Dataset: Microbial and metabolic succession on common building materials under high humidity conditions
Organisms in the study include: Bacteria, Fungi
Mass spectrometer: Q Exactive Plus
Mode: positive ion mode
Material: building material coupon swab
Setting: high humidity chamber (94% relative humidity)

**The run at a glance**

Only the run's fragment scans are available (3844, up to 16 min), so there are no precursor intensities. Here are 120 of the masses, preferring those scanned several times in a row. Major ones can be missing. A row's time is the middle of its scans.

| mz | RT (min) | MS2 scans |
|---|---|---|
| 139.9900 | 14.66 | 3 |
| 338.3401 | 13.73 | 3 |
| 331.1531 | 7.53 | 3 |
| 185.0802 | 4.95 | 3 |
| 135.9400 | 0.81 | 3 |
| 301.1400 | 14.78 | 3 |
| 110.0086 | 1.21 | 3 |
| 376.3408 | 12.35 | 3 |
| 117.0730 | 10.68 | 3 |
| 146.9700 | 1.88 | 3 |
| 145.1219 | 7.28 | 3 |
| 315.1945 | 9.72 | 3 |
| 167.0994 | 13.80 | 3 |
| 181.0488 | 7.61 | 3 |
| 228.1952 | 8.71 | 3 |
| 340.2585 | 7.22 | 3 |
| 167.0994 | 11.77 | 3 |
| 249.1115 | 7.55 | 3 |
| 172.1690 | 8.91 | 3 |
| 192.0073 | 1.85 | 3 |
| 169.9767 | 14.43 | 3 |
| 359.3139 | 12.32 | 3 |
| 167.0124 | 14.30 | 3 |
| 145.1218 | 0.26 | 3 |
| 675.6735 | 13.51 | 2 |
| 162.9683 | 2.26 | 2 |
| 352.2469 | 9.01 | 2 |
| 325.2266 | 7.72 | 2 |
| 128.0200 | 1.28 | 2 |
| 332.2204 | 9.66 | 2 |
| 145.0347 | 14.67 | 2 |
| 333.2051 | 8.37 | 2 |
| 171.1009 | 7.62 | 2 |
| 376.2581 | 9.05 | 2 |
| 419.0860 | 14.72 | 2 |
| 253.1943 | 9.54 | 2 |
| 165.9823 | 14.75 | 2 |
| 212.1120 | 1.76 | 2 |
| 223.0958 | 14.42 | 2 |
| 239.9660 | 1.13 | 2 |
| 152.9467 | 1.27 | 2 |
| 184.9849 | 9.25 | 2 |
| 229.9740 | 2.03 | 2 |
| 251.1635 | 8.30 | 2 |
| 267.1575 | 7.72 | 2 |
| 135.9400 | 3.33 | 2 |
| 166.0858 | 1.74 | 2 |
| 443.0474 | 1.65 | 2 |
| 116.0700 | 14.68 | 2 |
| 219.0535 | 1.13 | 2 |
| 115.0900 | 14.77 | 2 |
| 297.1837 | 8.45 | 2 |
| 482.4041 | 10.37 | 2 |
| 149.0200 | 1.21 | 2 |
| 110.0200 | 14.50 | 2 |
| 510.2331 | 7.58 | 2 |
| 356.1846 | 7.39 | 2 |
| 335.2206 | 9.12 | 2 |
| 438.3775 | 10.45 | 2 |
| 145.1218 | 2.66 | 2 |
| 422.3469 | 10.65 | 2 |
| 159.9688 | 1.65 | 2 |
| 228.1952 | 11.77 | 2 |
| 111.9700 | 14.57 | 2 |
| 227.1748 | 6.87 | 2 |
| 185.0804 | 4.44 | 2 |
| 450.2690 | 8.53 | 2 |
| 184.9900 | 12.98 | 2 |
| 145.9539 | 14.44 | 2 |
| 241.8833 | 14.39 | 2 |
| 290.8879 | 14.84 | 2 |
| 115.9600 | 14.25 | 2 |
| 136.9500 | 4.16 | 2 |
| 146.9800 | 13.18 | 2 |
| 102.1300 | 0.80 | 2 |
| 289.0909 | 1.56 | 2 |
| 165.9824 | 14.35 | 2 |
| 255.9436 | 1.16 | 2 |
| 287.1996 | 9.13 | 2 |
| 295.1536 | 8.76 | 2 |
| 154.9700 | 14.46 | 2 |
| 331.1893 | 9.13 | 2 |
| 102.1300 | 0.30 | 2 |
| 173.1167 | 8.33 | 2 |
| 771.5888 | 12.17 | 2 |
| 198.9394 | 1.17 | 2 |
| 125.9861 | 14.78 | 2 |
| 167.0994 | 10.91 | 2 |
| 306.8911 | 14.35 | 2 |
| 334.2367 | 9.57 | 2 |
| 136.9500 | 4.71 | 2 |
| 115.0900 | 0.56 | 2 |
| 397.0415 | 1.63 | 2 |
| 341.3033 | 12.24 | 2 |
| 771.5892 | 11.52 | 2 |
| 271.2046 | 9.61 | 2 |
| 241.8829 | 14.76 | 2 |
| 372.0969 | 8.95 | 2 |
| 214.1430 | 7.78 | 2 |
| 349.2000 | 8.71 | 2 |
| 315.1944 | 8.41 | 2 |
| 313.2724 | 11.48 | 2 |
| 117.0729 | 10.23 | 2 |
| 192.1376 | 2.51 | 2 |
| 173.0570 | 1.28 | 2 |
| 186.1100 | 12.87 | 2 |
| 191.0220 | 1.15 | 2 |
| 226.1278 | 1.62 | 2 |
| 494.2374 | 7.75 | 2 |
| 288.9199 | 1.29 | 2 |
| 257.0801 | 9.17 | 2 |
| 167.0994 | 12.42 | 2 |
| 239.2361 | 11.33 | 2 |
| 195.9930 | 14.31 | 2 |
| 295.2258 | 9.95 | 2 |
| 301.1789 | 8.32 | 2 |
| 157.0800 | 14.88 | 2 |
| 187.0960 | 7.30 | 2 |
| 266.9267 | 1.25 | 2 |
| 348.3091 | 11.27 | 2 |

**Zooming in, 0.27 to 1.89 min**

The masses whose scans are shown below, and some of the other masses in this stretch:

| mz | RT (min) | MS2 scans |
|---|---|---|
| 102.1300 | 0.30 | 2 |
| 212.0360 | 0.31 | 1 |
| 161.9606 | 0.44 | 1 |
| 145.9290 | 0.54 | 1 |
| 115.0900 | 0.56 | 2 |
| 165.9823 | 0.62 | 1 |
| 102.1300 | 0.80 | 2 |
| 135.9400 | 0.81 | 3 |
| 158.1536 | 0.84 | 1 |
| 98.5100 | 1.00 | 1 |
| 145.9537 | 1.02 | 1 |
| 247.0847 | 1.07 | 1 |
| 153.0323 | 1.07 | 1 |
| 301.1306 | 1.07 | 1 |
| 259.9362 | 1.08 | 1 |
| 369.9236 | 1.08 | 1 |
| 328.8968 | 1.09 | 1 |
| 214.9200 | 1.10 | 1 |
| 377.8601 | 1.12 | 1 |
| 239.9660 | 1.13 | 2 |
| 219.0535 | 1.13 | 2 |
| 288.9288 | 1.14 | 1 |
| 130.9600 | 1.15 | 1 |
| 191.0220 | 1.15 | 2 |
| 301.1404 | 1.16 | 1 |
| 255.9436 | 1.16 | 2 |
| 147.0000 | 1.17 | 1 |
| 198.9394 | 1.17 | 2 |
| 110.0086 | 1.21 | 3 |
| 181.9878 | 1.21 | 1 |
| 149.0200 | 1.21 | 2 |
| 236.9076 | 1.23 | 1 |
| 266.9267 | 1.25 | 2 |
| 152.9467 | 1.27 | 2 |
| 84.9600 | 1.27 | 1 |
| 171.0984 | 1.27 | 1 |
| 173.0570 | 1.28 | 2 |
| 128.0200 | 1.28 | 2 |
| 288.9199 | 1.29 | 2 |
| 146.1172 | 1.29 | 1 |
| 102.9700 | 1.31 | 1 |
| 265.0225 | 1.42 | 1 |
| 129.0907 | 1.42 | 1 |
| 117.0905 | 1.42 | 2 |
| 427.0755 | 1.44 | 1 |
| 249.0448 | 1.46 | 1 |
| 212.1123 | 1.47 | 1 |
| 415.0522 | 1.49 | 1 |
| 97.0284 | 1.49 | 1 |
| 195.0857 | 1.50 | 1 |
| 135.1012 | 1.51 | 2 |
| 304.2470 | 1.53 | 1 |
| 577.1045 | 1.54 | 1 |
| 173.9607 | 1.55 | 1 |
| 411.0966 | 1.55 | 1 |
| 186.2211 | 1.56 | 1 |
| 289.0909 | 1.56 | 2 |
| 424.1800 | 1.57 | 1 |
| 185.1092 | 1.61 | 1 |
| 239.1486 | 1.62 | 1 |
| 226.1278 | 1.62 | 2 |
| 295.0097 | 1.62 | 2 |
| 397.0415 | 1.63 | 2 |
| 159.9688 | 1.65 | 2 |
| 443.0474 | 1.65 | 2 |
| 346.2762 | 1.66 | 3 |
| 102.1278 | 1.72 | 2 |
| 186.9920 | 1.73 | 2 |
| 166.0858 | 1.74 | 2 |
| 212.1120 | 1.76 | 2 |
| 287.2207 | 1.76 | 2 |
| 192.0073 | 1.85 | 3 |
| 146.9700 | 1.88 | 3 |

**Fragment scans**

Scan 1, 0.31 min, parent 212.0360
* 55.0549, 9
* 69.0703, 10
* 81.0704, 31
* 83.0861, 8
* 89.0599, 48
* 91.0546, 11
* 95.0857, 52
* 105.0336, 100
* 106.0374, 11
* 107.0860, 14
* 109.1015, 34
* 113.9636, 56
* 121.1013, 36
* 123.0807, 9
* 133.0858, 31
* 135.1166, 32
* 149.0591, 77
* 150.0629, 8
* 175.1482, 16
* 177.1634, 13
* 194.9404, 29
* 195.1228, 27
By mass alone: 91.0546 C7H7+. Formula: undetermined. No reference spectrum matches.

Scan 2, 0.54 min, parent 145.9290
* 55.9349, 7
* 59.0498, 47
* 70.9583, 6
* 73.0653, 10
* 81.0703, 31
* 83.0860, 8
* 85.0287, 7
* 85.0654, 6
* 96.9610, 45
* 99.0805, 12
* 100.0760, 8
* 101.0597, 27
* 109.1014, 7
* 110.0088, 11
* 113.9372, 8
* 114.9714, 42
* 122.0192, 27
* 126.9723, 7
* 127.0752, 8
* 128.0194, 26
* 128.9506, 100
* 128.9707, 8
Formula: undetermined. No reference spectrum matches.

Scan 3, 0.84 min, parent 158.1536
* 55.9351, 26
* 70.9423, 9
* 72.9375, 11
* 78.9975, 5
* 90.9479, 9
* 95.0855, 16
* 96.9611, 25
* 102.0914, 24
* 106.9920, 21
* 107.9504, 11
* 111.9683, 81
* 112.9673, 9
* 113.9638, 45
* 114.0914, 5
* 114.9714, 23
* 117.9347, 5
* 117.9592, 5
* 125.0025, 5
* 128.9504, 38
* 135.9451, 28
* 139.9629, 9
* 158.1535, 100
Tentative composition C9H20NO+. Much of the strong signal is not assigned to this ion.

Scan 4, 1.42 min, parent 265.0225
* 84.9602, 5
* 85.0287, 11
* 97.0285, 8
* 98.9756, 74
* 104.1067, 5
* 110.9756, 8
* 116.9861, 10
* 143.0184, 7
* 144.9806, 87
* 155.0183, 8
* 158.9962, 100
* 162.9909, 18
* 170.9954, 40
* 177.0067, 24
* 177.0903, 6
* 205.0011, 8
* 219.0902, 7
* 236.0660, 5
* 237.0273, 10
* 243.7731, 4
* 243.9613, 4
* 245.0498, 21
Reads as calcium adduct ion (CaC7H13O8+). Estimated probability 0.68.

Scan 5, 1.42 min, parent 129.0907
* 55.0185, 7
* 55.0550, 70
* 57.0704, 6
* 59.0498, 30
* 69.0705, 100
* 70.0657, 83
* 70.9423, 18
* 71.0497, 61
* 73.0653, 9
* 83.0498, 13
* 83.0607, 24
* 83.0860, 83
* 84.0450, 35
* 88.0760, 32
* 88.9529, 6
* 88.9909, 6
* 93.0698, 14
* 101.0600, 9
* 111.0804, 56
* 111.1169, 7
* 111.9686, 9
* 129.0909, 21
Mass differences fit H2O to 111.0804, 2 H2O to 93.0698, CH2O2 to 83.0860, C2H4O2 to 69.0705. By mass alone: 111.0804 C7H11O+, 101.0600 C5H9O2+, 88.0760 C4H10NO+, 84.0450 C4H6NO+, 83.0860 C6H11+, 83.0607 C4H7N2+, 83.0498 C5H7O+, 73.0653 C4H9O+, 71.0497 C4H7O+, 70.0657 C4H8N+, 69.0705 C5H9+, 59.0498 C3H7O+, 57.0704 C4H9+, 55.0550 C4H7+, 55.0185 C3H3O+. Often a marker: 84.0450 (glutamate or glutamine fragment), 70.0657 (proline immonium); isomers are possible. Formula: undetermined. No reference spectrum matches.

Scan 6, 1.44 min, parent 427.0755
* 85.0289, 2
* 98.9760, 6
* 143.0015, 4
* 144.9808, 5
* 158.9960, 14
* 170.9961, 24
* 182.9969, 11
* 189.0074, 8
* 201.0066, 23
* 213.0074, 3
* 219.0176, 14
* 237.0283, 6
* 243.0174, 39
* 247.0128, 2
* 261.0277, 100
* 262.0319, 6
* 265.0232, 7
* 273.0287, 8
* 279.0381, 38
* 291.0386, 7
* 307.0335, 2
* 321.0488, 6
Reads as metal adduct ion. Estimated probability 0.58.

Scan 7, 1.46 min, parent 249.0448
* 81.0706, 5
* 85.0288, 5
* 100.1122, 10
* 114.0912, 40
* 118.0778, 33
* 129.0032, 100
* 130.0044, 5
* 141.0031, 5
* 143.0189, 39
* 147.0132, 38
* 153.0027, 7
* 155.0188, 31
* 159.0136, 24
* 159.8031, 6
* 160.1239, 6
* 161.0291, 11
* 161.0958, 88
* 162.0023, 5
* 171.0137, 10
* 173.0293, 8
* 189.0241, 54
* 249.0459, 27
Mass differences fit C2H4O2 to 189.0241. By mass alone: 81.0706 C6H9+. Formula: undetermined. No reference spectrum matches.

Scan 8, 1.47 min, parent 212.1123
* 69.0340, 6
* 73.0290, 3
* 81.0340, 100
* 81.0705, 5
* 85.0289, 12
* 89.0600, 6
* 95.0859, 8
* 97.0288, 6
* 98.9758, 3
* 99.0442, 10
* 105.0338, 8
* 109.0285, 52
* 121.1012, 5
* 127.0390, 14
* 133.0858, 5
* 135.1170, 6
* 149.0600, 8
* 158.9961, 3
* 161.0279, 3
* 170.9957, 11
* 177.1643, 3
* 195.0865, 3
[M+NH4]+ of C7H14O6; probably Quebrachitol, COC1C(O)C(O)C(O)C(O)C1O or a near isomer. Estimated probability 0.74. Class: Organooxygen compounds.
Chance of each structure for C7H14O6 [M+NH4]+: Quebrachitol, COC1C(O)C(O)C(O)C(O)C1O: 41% | other: 59%
Annotated peaks: 69.0340 C4H5O+ | 81.0340 C5H5O+ | 81.0705 C6H9+ | 85.0289 C4H5O2+ | 89.0600 C4H9O2+ (C3H9NO4 lost) | 97.0288 C5H5O2+ | 99.0442 C5H7O2+ | 105.0338 C7H5O+ | 109.0285 C6H5O2+ | 127.0390 C6H7O3+ | 133.0858 C6H13O3+ (CH5NO3 lost)

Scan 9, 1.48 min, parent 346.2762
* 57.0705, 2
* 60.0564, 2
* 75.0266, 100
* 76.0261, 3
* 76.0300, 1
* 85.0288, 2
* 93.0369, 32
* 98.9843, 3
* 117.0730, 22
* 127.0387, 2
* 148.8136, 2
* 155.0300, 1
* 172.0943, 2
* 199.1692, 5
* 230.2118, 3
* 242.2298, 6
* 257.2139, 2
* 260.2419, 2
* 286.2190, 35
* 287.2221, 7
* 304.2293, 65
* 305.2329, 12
Mass differences fit C3H6 to 304.2293. Formula candidates: C19H40NO2S+ 0.26. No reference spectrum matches.

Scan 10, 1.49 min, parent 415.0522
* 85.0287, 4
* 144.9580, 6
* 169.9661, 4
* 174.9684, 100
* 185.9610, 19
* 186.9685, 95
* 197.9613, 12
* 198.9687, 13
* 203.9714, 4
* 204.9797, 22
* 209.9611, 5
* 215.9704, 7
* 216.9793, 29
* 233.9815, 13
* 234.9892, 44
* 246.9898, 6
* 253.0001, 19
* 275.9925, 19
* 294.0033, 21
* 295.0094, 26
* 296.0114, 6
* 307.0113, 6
Reads as inorganic or metal-containing ion. Estimated probability 0.80.

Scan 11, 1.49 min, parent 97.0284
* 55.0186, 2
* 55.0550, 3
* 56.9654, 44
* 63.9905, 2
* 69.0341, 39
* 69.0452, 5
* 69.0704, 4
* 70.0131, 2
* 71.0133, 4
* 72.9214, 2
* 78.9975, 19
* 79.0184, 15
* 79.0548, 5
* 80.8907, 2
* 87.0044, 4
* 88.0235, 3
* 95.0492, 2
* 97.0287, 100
Tentative composition C5H5O2+.

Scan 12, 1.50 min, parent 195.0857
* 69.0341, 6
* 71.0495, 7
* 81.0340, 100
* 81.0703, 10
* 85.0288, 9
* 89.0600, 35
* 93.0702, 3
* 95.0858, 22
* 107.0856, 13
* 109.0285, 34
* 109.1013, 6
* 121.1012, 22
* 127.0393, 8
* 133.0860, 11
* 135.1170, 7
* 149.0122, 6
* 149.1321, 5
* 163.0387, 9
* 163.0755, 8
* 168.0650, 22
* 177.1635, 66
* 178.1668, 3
Elutes with scan 8, and together they fit one molecule, C7H14O6, as [M+NH4]+ there and [M+H]+ here. [M+H]+ of C7H14O6; probably Quebrachitol, COC1C(O)C(O)C(O)C(O)C1O or a near isomer. Estimated probability 0.73. Class: Organooxygen compounds.
Chance of each structure for C7H14O6 [M+H]+: Quebrachitol, COC1C(O)C(O)C(O)C(O)C1O: 47% | other: 53%
Annotated peaks: 69.0341 C4H5O+ | 71.0495 C4H7O+ (C3H8O5 lost) | 81.0340 C5H5O+ | 81.0703 C6H9+ | 85.0288 C4H5O2+ | 89.0600 C4H9O2+ (C3H6O4 lost) | 109.0285 C6H5O2+ | 127.0393 C6H7O3+ | 133.0860 C6H13O3+ (CH2O3 lost)

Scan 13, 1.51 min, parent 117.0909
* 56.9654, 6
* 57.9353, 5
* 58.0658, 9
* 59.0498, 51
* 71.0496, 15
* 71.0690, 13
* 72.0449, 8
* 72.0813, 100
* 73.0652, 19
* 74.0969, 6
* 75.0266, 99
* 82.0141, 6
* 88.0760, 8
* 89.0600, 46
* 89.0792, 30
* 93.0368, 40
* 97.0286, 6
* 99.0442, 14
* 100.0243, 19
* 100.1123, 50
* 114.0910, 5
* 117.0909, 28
Tentative composition C6H13O2+. Much of the strong signal is not assigned to this ion.

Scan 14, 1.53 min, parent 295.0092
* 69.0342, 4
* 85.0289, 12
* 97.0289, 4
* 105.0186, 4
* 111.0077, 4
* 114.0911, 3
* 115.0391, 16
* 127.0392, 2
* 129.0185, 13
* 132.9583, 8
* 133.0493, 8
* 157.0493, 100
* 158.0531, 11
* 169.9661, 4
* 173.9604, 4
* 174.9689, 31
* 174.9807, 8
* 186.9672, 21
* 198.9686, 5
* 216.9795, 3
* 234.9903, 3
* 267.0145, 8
By mass alone: 85.0289 C4H5O2+. Formula: undetermined. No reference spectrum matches.

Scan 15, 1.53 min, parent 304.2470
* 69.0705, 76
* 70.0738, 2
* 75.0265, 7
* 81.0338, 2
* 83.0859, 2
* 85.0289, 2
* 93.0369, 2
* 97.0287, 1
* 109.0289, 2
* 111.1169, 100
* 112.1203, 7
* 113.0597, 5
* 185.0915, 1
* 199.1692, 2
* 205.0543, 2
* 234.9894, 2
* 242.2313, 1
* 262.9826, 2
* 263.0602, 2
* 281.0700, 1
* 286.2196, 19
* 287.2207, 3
Likely 2,2,4-Trimethyl-1,3-pentadienol diisobutyrate, CC(C)C(=O)OCC(C)(C)C(OC(=O)C(C)C)C(C)C (C16H30O4, [M+NH4]+). Estimated probability 0.88. Class: Carboxylic acids and derivatives.
Chance of each structure for C16H30O4 [M+NH4]+: 2,2,4-Trimethyl-1,3-pentadienol diisobutyrate, CC(C)C(=O)OCC(C)(C)C(OC(=O)C(C)C)C(C)C: 88% | other: 12%
Annotated peaks: 69.0705 C5H9+ | 111.1169 C8H15+ (C8H19NO4 lost) | 113.0597 C6H9O2+

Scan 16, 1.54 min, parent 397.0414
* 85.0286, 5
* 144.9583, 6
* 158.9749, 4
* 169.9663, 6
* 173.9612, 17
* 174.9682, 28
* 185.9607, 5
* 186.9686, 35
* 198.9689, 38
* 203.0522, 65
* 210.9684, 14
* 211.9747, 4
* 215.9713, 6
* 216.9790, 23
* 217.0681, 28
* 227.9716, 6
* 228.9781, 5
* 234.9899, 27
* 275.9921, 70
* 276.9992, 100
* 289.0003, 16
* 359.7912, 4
Mass differences fit C6H10O5 to 234.9899, C6H12O6 to 216.9790. Formula: undetermined. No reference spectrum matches.

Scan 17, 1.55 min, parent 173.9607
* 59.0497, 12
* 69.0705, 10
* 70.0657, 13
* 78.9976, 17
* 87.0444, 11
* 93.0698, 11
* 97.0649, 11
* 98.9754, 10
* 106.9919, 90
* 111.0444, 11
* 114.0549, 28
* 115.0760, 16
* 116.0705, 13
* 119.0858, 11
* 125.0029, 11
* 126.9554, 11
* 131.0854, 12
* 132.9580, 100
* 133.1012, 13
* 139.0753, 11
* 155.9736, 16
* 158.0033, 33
Formula: undetermined. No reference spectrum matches.

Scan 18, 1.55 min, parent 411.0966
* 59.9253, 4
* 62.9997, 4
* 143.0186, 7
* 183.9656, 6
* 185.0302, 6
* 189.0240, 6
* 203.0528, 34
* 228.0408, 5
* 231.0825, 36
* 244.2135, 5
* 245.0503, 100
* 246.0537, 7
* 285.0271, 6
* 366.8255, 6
Formula candidates: C19H18F3N2O3S+ 0.44; C16H19N4O7S+ 0.14. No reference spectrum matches.

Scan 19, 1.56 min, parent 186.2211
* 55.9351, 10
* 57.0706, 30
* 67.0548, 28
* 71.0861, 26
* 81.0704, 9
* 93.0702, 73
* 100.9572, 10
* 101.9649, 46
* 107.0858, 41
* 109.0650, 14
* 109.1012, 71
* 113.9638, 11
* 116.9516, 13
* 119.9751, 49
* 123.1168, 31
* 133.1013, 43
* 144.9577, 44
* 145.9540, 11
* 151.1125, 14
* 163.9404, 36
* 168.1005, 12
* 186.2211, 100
Tentative composition C12H28N+. Much of the strong signal is not assigned to this ion.

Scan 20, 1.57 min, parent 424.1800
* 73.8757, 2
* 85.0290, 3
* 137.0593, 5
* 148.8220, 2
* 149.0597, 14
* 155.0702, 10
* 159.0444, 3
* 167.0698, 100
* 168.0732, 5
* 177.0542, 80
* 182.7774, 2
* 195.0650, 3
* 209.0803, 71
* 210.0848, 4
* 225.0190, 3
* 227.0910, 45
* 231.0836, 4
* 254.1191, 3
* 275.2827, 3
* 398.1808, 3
C17H30NO11+; most likely C17H26O11 as [M+NH4]+. No structure assigned. Estimated probability 0.99.
Chance of each structure for C17H26O11 [M+NH4]+: COc1cc(C(O)C(O)CO)cc(OC)c1OC1OC(CO)C(O)C(O)C1O: 15% | COc1cc(C(O)C(CO)OC2OC(CO)C(O)C(O)C2O)cc(OC)c1O: 13% | COc1cc(C(OC2OC(CO)C(O)C(O)C2O)C(O)CO)cc(OC)c1O: 12% | COc1cc(C(O)C(O)COC2OC(CO)C(O)C(O)C2O)cc(OC)c1O: 3% | other: 57%
Annotated peaks: 137.0593 C8H9O2+ | 149.0597 C9H9O2+ | 155.0702 C8H11O3+ | 167.0698 C9H11O3+ | 177.0542 C10H9O3+ | 209.0803 C11H13O4+ | 227.0910 C11H15O5+ (C6H15NO6 lost)

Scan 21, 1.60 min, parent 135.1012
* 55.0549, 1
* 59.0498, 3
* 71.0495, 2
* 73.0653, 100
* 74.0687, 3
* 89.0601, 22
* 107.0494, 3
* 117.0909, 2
Likely 2-(2-Ethoxyethoxy)ethanol, CCOCCOCCO (C6H14O3, [M+H]+). Estimated probability 0.80. Class: Organooxygen compounds.
Chance of each structure for C6H14O3 [M+H]+: 2-(2-Ethoxyethoxy)ethanol, CCOCCOCCO: 80% | other: 20%
Annotated peaks: 73.0653 C4H9O+ from *CCOCC | 89.0601 C4H9O2+ (C2H6O lost)

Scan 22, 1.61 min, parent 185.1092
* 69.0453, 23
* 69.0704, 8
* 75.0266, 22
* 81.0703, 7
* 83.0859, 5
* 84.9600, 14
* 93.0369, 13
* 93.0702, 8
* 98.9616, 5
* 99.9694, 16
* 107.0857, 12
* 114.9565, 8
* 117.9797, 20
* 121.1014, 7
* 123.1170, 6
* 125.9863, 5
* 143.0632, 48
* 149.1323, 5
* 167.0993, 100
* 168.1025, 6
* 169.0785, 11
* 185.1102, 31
Mass differences fit H2O to 167.0993, C3H6 to 143.0632. By mass alone: 149.1323 C11H17+, 123.1170 C9H15+, 121.1014 C9H13+, 107.0857 C8H11+, 93.0702 C7H9+, 83.0859 C6H11+, 81.0703 C6H9+, 69.0704 C5H9+. Formula: undetermined. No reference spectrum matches.

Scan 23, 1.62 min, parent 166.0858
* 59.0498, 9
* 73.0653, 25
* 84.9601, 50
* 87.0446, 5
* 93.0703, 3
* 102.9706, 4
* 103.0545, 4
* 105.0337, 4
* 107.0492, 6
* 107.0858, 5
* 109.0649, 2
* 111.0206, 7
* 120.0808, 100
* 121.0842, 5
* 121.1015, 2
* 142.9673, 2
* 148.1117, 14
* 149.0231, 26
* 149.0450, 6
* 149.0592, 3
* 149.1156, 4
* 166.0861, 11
Likely Phenylalanine, NC(Cc1ccccc1)C(=O)O (C9H11NO2, [M+H]+). Estimated probability 0.86.
Chance of each structure for C9H11NO2 [M+H]+: Phenylalanine, NC(Cc1ccccc1)C(=O)O: 86% | other: 14%
Annotated peaks: 59.0498 C3H7O+ (C6H5NO lost) | 73.0653 C4H9O+ (C5H3NO lost) | 87.0446 C4H7O2+ (C5H5N lost) | 107.0492 C7H7O+ (C2H5NO lost) | 107.0858 C8H11+ (CHNO2 lost) | 120.0808 C8H10N+ phenylalanine immonium | 166.0861 precursor

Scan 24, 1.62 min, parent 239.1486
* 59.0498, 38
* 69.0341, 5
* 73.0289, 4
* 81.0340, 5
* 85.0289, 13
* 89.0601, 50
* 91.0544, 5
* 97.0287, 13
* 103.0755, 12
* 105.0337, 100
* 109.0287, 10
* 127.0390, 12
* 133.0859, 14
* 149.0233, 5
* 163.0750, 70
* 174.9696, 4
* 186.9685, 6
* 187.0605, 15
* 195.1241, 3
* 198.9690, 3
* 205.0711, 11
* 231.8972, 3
[M+H]+ of C10H22O6; best candidate, uncertain: pentaethylene glycol, OCCOCCOCCOCCOCCO. Estimated probability 0.51.
Chance of each structure for C10H22O6 [M+H]+: pentaethylene glycol, OCCOCCOCCOCCOCCO: 51% | other: 49%
Annotated peaks: 59.0498 C3H7O+ (C7H16O5 lost) | 69.0341 C4H5O+ | 73.0289 C3H5O2+ | 81.0340 C5H5O+ | 85.0289 C4H5O2+ | 89.0601 C4H9O2+ (C6H14O4 lost) | 91.0544 C7H7+ | 97.0287 C5H5O2+ | 103.0755 C5H11O2+ (C5H12O4 lost) | 105.0337 C7H5O+ | 109.0287 C6H5O2+ | 127.0390 C6H7O3+ | 133.0859 C6H13O3+ (C4H10O3 lost)

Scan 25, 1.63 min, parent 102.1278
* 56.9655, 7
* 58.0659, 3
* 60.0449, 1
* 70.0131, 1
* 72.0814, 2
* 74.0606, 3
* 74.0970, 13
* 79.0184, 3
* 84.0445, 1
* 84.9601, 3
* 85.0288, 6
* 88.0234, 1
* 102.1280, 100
C6H16N+; most likely C6H15N as [M+H]+. No structure assigned.

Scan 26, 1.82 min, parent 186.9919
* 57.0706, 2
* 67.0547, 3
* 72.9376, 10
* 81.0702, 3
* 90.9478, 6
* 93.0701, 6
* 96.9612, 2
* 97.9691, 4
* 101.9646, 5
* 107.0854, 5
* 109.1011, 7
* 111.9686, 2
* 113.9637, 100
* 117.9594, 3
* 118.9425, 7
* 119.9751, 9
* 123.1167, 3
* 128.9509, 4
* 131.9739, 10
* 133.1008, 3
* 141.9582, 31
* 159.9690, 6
Reads as inorganic or metal-containing ion. Estimated probability 0.80.

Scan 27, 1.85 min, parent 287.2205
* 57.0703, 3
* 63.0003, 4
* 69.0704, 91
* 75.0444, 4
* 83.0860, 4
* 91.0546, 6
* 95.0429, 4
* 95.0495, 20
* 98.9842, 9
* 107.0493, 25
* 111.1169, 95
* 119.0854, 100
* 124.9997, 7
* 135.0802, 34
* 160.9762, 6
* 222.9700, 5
Likely 2,2,4-Trimethyl-1,3-pentadienol diisobutyrate, CC(C)C(=O)OCC(C)(C)C(OC(=O)C(C)C)C(C)C (C16H30O4, [M+H]+). Estimated probability 0.80.
Chance of each structure for C16H30O4 [M+H]+: 2,2,4-Trimethyl-1,3-pentadienol diisobutyrate, CC(C)C(=O)OCC(C)(C)C(OC(=O)C(C)C)C(C)C: 80% | other: 20%
Annotated peaks: 69.0704 C5H9+ | 75.0444 C3H7O2+ | 83.0860 C6H11+ | 91.0546 C7H7+ | 95.0495 C6H7O+ | 107.0493 C7H7O+ | 111.1169 C8H15+ (C8H16O4 lost) | 119.0854 C9H11+ | 135.0802 C9H11O+

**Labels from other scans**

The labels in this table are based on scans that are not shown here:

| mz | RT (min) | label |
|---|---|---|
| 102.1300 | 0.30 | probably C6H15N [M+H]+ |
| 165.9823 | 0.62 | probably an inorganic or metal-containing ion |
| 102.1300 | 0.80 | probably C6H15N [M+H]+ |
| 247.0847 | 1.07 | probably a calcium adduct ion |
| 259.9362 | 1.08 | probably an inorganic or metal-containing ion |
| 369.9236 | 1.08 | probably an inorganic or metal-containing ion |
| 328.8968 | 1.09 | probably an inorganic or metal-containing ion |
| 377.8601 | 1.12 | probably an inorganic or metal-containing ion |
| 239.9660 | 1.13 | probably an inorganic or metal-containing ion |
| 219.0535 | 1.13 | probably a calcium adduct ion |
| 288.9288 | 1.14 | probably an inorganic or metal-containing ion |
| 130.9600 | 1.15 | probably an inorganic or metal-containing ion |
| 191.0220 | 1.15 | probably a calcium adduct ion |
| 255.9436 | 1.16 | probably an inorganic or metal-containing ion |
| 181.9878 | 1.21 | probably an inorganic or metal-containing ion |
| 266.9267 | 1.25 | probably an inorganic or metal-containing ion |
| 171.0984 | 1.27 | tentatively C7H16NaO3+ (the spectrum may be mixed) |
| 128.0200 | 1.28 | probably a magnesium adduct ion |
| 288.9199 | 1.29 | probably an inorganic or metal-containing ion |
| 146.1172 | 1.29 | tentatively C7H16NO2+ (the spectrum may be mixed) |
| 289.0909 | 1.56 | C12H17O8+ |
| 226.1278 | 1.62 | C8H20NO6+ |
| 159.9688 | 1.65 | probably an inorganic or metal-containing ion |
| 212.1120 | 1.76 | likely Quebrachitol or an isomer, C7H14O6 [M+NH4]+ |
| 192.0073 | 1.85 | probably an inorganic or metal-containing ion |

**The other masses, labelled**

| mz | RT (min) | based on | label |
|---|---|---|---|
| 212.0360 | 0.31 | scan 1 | no label |
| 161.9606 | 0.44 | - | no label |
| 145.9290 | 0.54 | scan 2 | no label |
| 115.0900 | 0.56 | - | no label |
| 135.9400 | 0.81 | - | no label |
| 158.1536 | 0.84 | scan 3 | tentatively C9H20NO+ (the spectrum may be mixed) |
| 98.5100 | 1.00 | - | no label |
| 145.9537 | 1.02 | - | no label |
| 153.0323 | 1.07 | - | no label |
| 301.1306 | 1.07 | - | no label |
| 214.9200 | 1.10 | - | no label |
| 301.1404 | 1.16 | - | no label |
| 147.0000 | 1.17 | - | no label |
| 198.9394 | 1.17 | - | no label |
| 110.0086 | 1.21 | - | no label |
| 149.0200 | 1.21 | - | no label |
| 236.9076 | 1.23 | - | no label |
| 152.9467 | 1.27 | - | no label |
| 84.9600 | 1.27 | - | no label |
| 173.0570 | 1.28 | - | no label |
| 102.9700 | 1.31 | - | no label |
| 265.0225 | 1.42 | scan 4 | probably a calcium adduct ion |
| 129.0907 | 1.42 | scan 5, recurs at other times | no label (perhaps background, or a peak's tail) |
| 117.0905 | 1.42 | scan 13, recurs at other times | tentatively C6H13O2+ (the spectrum may be mixed) (perhaps background, or a peak's tail) |
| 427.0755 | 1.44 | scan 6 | probably a metal adduct ion |
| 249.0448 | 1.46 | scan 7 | no label |
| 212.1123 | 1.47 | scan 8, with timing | probably [M+NH4]+ of the molecule that gives 195.0857 (likely Quebrachitol or an isomer) |
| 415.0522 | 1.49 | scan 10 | probably an inorganic or metal-containing ion |
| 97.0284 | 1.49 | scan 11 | tentatively C5H5O2+ |
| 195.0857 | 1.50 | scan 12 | likely Quebrachitol or an isomer, C7H14O6 [M+H]+ |
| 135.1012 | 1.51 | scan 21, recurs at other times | likely 2-(2-Ethoxyethoxy)ethanol, C6H14O3 [M+H]+, usually a lab contaminant (perhaps background, or a peak's tail) |
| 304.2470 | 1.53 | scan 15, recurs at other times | likely 2,2,4-Trimethyl-1,3-pentadienol diisobutyrate, C16H30O4 [M+NH4]+, usually a lab contaminant (perhaps background, or a peak's tail) |
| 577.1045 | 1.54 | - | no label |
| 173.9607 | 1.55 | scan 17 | no label |
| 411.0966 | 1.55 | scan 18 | no label |
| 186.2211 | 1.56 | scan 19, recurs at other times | tentatively C12H28N+ (the spectrum may be mixed) (perhaps background, or a peak's tail) |
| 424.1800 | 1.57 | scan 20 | probably C17H26O11 [M+NH4]+ |
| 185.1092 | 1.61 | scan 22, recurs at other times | no label (perhaps background, or a peak's tail) |
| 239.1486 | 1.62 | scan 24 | tentatively pentaethylene glycol, C10H22O6 [M+H]+, usually a lab contaminant |
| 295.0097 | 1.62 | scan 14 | no label |
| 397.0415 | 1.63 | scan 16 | no label |
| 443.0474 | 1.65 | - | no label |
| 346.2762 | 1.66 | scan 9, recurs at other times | no label (perhaps background, or a peak's tail) |
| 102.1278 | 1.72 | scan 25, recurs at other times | probably C6H15N [M+H]+ (perhaps background, or a peak's tail) |
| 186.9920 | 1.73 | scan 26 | probably an inorganic or metal-containing ion |
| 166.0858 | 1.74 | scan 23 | likely Phenylalanine, C9H11NO2 [M+H]+ |
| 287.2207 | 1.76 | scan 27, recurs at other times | likely 2,2,4-Trimethyl-1,3-pentadienol diisobutyrate, C16H30O4 [M+H]+, usually a lab contaminant (perhaps background, or a peak's tail) |
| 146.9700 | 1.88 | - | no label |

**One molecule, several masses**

- At 1.50 min, 2 masses probably come from one molecule, likely Quebrachitol or an isomer (C7H14O6): 195.0857 [M+H]+ and 212.1123 [M+NH4]+.